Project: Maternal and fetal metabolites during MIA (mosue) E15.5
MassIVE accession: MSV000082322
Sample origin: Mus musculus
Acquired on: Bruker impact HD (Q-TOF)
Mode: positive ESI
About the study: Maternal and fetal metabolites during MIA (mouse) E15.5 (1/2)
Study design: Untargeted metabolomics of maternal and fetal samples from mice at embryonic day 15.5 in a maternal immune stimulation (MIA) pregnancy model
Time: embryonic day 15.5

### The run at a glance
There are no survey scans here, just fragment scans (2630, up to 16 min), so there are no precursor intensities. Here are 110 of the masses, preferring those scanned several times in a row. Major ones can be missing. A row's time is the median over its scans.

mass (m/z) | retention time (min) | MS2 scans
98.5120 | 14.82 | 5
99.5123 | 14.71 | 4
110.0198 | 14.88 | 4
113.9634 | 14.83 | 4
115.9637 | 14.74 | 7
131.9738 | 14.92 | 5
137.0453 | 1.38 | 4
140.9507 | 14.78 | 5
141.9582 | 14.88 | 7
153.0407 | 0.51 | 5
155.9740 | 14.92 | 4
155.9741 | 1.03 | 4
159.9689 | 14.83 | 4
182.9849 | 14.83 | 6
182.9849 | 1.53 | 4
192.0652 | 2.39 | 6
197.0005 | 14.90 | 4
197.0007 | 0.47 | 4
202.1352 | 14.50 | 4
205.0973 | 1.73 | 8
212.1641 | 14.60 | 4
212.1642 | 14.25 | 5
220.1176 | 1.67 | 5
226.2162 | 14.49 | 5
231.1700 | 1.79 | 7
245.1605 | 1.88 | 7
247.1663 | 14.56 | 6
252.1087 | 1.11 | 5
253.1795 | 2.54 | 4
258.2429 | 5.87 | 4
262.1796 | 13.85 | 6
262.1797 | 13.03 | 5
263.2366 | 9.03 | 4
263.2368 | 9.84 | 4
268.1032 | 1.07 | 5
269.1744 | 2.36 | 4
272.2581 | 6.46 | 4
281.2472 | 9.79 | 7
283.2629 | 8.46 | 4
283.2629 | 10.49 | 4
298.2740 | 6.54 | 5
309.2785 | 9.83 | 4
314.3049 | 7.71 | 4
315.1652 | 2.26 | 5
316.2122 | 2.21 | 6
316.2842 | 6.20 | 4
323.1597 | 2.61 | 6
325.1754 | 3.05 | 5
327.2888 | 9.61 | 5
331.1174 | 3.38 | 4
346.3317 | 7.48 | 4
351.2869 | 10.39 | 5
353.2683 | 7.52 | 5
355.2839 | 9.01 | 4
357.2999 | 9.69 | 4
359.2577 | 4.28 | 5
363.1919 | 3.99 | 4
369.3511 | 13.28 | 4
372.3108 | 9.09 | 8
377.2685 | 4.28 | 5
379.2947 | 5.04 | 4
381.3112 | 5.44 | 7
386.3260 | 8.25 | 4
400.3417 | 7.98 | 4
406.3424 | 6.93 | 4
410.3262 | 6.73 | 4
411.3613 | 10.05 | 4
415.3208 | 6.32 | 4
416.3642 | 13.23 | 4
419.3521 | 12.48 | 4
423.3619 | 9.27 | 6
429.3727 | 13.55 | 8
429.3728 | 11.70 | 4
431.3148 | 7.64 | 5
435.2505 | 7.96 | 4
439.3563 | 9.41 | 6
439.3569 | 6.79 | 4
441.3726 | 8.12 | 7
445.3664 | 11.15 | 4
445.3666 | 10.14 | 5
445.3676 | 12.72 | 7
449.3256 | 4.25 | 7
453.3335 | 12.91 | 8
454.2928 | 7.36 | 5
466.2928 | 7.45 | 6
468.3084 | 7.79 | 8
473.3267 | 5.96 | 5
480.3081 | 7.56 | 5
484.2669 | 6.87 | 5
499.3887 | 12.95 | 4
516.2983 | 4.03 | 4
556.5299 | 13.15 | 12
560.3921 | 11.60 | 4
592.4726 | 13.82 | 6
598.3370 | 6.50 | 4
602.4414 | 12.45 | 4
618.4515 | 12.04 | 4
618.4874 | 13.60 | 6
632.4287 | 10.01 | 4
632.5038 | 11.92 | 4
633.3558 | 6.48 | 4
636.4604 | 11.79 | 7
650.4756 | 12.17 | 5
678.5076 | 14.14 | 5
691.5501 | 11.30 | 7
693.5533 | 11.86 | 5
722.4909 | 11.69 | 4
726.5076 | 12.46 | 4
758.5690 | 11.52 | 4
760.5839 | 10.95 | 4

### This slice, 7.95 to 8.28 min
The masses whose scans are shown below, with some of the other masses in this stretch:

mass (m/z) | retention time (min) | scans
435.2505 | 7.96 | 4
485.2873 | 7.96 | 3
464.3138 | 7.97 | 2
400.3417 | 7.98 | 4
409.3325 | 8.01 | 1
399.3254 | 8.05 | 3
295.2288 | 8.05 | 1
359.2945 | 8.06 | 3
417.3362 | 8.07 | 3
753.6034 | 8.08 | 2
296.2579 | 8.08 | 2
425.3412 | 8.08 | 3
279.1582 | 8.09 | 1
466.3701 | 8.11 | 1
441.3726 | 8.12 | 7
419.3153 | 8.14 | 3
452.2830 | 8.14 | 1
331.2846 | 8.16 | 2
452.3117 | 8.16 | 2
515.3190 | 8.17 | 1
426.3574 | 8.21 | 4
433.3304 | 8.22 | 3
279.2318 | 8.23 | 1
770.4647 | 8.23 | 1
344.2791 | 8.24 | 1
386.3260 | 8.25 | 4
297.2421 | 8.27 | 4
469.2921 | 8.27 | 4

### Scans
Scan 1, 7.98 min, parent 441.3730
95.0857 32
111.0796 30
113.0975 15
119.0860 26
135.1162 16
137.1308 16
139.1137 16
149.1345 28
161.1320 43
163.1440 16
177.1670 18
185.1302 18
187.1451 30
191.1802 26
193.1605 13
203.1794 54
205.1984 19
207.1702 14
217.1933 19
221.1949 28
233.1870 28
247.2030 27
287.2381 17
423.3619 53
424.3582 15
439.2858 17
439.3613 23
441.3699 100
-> Composition C30H49O2+; not identified further.

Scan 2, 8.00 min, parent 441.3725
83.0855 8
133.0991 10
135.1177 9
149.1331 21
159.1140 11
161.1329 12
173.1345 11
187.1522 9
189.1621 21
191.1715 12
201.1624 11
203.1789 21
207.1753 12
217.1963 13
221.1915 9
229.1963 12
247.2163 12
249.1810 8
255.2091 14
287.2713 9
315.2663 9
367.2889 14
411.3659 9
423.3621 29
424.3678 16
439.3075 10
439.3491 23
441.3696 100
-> Composition C30H49O2+; not identified further.

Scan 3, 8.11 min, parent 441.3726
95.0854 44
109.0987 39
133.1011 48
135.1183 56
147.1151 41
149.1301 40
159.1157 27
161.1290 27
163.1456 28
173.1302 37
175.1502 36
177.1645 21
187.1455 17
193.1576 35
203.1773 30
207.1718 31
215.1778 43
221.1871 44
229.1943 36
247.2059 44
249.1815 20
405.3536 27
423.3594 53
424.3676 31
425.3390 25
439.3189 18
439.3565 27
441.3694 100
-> Composition C30H49O2+; not identified further. This scan alone may not settle the call.

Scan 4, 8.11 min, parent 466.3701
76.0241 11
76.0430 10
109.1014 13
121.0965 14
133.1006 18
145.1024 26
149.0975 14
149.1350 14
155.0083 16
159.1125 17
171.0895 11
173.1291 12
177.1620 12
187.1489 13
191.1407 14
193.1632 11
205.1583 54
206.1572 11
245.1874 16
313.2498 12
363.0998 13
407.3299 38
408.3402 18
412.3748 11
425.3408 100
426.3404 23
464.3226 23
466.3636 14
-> By mass alone: 159.1125 C7H15N2O2+, 133.1006 C10H13+, 121.0965 C4H13N2O2+, 109.1014 C8H13+.

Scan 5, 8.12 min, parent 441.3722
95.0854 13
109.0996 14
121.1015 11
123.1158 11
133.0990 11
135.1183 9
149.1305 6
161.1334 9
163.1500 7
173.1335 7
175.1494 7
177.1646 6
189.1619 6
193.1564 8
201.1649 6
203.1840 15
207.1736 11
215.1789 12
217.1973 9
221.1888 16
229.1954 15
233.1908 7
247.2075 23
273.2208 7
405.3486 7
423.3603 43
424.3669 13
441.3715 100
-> Composition C30H49O2+; not identified further. This scan alone may not settle the call.

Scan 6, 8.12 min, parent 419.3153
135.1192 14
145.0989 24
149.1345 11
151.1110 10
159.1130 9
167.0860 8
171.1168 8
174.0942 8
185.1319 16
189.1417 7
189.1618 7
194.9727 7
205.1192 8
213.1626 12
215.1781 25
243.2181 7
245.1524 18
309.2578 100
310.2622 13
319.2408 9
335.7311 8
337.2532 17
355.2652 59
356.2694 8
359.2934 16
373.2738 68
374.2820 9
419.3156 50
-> C26H43O4+; most likely C26H42O4 as [M+H]+. No structure assigned.
Ranked candidates for C26H42O4 [M+H]+:
CCOC(=O)CCC(C)C1CCC2C3CCC4CC(O)CCC4(C)C3CC(=O)C12C (in silico) 0.10
not listed 0.90
Peak formulas, by exact mass:
419.3156 = C26H43O4+ precursor
373.2738 = C24H37O3+ loss of C2H6O
359.2934 = C24H39O2+ loss of C2H4O2
337.2532 = C24H33O+
319.2408 = C24H31+
309.2578 = C23H33+
245.1524 = C16H21O2+
215.1781 = C16H23+
213.1626 = C16H21+
185.1319 = C14H17+
171.1168 = C13H15+
167.0860 = C13H11+
151.1110 = C10H15O+

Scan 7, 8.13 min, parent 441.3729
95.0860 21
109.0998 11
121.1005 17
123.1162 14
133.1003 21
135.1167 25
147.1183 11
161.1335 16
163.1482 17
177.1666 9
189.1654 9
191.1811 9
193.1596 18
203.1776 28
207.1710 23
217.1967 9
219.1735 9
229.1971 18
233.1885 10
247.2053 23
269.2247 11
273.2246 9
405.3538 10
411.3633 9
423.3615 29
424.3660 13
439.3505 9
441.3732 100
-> Composition C30H49O2+; not identified further.

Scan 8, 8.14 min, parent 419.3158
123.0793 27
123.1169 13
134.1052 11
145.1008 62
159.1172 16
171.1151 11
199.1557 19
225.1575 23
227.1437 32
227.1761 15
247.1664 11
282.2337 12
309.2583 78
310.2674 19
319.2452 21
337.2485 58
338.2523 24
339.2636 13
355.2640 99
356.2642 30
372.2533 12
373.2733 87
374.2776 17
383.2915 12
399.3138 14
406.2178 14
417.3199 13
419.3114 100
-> Precursor loses C2H6O to 373.2733. By mass alone: 159.1172 C12H15+, 145.1008 C11H13+, 123.1169 C9H15+.

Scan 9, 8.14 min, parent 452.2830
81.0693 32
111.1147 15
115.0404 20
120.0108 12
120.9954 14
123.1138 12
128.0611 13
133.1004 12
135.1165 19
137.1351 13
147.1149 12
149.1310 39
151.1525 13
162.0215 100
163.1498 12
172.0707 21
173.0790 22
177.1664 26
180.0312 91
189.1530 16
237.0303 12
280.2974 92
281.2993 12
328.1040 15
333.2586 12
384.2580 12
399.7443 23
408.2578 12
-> Best ion formula, uncertain: C25H42NO4S+.

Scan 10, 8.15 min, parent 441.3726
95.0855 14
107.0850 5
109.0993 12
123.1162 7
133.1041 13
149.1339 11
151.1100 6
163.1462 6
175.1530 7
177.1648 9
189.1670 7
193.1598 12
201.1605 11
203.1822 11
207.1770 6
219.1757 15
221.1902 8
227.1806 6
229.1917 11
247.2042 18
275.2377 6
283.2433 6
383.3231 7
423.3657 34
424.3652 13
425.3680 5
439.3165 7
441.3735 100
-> Composition C30H49O2+; not identified further.

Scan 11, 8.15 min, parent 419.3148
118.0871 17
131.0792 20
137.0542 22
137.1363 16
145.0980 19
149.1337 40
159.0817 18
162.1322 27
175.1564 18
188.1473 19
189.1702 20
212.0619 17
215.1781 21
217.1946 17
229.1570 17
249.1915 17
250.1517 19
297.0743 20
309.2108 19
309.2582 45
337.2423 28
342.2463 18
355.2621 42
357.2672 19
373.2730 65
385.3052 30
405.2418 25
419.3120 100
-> Precursor loses C2H6O to 373.2730.

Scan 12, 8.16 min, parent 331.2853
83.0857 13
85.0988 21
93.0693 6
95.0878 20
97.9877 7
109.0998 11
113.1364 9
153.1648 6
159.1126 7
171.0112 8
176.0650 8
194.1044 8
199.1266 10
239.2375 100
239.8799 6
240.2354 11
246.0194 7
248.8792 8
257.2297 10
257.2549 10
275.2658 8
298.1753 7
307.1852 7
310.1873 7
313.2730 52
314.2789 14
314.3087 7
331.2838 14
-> By mass alone: 93.0693 C7H9+, 83.0857 C6H11+.

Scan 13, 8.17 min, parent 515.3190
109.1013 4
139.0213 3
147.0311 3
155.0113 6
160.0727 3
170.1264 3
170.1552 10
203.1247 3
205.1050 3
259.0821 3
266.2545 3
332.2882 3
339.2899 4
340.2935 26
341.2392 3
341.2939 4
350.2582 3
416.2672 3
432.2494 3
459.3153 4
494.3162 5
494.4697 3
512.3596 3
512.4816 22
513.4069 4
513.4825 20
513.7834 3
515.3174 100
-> By mass alone: 109.1013 C8H13+.

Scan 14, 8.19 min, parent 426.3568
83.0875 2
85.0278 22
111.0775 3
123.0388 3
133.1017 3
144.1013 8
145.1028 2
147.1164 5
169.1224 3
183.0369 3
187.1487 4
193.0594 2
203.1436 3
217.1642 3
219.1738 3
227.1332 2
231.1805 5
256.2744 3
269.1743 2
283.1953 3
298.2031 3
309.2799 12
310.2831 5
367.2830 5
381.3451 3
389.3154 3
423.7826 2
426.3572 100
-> Level 3: CAR 18:1 | C25H47NO4 | [M+H]+.
Peak formulas, by exact mass:
426.3572 = C25H48NO4+ precursor
367.2830 = C22H39O4+ loss of C3H9N
269.1743 = C15H25O4+
219.1738 = C15H23O+
203.1436 = C14H19O+
187.1487 = C14H19+
169.1224 = C10H17O2+
147.1164 = C11H15+
144.1013 = C7H14NO2+
133.1017 = C10H13+
85.0278 = C4H5O2+

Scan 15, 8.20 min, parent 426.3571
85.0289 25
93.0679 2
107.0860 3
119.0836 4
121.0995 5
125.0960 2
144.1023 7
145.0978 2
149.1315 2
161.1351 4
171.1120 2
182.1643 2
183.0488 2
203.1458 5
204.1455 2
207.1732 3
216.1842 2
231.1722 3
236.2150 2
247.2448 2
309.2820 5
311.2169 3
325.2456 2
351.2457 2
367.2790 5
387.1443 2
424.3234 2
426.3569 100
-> Composition C25H48NO4+; not identified further. Likely class: Fatty Acyls.
Peak formulas, by exact mass:
426.3569 = C25H48NO4+ precursor
207.1732 = C14H23O+
149.1315 = C11H17+
144.1023 = C7H14NO2+
125.0960 = C8H13O+
107.0860 = C8H11+
85.0289 = C4H5O2+

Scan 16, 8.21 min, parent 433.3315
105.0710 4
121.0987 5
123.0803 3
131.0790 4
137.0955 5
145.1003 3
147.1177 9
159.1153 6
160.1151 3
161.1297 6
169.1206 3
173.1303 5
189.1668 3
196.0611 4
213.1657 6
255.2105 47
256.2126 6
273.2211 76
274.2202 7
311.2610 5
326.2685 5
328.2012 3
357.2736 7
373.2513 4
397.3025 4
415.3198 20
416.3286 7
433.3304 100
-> Precursor loses H2O to 415.3198. Tentative formulas, best first: C27H45O4+, score 0.94. If C27H45O4+: fragments: 415.3198 C27H43O3+, 273.2211 C19H29O+, 255.2105 C19H27+, 145.1003 C11H13+, 137.0955 C9H13O+, 123.0803 C8H11O+.

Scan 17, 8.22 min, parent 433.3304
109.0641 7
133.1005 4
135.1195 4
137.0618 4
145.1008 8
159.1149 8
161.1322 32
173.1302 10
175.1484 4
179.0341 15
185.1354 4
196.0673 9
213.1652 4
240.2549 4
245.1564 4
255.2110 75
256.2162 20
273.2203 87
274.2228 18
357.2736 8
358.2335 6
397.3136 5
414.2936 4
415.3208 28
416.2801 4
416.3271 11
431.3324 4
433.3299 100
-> Composition C27H45O4+; not identified further.
Peak formulas, by exact mass:
433.3299 = C27H45O4+ precursor
416.3271 = C27H44O3+•
415.3208 = C27H43O3+ loss of H2O
273.2203 = C19H29O+
255.2110 = C19H27+
179.0341 = C9H7O4+
175.1484 = C13H19+
161.1322 = C12H17+
145.1008 = C11H13+
133.1005 = C10H13+
109.0641 = C7H9O+

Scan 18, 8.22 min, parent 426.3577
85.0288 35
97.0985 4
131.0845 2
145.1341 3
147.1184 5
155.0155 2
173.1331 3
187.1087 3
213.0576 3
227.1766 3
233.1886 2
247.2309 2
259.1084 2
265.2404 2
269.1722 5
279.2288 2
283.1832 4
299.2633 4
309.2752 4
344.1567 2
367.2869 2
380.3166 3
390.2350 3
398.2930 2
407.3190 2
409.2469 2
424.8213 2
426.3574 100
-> Best ion formula, uncertain: C25H48NO4+. Likely class: Fatty Acyls.
Peak formulas, by exact mass:
426.3574 = C25H48NO4+ precursor
380.3166 = C23H42NO3+ loss of C2H6O
173.1331 = C13H17+
131.0845 = C10H11+
85.0288 = C4H5O2+

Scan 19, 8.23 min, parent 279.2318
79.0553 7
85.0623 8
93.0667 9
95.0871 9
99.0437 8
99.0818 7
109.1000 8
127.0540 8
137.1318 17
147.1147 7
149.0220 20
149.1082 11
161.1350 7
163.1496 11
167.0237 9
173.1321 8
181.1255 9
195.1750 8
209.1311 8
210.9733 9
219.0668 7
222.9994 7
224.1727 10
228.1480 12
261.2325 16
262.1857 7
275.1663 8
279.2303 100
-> Best ion formula, uncertain: C18H31O2+.

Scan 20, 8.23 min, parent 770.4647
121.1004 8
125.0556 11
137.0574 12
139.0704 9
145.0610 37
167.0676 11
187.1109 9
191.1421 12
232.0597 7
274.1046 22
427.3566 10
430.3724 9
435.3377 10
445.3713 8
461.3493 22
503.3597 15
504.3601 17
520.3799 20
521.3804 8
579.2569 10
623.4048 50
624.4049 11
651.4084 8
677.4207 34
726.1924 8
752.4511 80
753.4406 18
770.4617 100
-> Precursor loses C6H10O4 to 624.4049. By mass alone: 145.0610 C5H9N2O3+, 121.1004 C9H13+.

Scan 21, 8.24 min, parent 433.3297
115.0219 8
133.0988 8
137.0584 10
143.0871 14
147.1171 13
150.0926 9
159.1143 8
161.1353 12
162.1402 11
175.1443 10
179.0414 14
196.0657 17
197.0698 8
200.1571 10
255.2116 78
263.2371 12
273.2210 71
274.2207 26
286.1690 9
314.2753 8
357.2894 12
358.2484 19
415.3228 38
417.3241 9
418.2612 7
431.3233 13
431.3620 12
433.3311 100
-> Composition C27H45O4+; not identified further. This scan alone may not settle the call.

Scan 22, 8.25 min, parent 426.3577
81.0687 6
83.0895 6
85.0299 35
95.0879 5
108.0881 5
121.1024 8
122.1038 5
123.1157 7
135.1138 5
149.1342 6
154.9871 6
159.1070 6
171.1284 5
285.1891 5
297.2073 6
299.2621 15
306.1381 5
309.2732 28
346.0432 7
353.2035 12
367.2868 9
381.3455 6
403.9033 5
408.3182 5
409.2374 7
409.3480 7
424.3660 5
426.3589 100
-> Best ion formula, uncertain: C25H48NO4+. This scan alone may not settle the call.

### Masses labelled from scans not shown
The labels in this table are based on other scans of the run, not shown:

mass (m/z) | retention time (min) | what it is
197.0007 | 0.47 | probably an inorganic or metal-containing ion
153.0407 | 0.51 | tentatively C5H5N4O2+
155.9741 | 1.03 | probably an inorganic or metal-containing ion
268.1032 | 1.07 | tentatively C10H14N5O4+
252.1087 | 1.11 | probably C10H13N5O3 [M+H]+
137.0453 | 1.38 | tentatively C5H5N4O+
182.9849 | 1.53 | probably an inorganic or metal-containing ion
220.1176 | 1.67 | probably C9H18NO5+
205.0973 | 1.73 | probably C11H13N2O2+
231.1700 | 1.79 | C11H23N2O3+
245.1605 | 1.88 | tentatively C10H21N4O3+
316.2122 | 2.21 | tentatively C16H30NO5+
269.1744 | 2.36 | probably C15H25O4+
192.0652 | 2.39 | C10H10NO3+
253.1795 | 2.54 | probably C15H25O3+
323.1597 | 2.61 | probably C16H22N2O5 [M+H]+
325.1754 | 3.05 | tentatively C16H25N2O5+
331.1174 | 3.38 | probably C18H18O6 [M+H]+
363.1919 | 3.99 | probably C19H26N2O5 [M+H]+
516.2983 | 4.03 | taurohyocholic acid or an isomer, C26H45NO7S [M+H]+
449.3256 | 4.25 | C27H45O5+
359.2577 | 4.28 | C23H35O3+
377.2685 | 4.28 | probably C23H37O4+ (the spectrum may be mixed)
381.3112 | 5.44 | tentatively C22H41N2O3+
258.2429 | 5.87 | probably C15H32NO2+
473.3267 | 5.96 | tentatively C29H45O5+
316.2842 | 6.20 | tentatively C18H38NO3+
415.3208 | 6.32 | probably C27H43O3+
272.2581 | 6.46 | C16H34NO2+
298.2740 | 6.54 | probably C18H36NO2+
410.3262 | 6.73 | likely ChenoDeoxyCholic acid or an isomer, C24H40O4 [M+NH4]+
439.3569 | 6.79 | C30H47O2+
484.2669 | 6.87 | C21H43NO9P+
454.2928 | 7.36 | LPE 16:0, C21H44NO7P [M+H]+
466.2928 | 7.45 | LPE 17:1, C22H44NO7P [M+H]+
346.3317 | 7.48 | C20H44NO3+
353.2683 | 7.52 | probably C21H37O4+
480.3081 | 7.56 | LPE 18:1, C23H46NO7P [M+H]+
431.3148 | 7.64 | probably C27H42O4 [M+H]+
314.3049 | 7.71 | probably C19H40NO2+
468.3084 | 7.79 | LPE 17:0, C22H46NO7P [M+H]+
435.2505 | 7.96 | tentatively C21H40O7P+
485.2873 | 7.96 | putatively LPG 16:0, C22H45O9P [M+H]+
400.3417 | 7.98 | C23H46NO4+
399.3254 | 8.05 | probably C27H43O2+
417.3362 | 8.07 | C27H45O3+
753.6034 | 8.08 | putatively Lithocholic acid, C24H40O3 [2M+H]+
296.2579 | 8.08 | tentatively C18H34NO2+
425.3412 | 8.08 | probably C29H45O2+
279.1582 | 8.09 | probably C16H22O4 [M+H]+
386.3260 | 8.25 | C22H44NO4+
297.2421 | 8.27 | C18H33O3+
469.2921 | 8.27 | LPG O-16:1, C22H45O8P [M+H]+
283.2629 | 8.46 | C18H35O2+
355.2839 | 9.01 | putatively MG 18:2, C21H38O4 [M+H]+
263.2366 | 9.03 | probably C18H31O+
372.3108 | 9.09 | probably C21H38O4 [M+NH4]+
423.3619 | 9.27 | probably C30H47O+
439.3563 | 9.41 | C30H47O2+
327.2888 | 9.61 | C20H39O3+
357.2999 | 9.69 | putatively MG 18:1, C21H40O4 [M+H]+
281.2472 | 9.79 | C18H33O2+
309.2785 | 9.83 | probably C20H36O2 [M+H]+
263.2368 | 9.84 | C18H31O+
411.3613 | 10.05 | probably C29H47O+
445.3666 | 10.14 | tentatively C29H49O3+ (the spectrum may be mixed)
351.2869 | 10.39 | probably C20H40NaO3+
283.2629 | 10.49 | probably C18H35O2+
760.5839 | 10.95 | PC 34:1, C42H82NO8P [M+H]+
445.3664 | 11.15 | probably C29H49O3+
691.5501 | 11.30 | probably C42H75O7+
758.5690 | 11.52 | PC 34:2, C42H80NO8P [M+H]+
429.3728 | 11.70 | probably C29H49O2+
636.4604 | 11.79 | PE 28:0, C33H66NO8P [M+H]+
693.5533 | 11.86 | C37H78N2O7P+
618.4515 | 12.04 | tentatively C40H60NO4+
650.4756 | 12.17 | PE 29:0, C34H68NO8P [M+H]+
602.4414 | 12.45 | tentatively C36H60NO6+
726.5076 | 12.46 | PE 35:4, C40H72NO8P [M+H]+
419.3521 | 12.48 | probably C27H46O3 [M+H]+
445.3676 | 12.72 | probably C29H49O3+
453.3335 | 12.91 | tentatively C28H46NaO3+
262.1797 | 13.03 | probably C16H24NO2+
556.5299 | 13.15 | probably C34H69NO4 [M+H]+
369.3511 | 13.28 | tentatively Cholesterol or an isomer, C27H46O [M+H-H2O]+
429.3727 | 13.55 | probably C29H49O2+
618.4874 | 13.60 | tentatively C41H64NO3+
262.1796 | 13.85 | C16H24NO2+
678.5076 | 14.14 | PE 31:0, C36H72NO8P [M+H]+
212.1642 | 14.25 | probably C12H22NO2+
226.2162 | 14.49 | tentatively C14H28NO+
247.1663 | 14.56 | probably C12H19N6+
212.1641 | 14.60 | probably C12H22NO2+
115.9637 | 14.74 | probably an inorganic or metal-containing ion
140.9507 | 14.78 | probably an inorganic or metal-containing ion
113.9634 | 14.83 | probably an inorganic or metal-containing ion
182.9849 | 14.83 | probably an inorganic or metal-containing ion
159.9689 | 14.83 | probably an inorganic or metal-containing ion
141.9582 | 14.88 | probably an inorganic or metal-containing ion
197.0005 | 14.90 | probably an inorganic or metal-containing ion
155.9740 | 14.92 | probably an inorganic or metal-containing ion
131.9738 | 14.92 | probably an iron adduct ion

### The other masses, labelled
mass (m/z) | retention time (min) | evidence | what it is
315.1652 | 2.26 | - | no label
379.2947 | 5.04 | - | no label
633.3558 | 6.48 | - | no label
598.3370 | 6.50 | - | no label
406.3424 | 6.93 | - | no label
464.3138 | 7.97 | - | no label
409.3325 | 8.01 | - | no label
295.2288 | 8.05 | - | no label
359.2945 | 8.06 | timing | probably [M+H-H2O]+ of the molecule that gives 753.6034 (putatively Lithocholic acid)
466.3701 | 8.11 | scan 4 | no label
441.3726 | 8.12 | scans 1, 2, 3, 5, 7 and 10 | probably C30H49O2+
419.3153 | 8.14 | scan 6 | probably C26H42O4 [M+H]+
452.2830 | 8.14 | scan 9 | tentatively C25H42NO4S+
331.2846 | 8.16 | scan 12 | no label
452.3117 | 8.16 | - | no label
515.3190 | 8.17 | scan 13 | no label
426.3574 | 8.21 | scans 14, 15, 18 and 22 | CAR 18:1, C25H47NO4 [M+H]+
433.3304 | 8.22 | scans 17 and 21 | C27H45O4+
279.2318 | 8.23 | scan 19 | tentatively C18H31O2+
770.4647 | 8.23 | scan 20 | no label
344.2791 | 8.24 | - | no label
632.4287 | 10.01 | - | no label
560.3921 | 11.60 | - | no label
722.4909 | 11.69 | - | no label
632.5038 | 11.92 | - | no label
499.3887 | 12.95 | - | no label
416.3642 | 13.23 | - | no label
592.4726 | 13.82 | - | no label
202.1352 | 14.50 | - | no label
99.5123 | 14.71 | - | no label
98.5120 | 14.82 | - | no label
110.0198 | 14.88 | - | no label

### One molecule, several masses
- At 8.08 min, 2 masses probably come from one molecule, putatively Lithocholic acid (C24H40O3): 753.6034 [2M+H]+ and 359.2945 [M+H-H2O]+.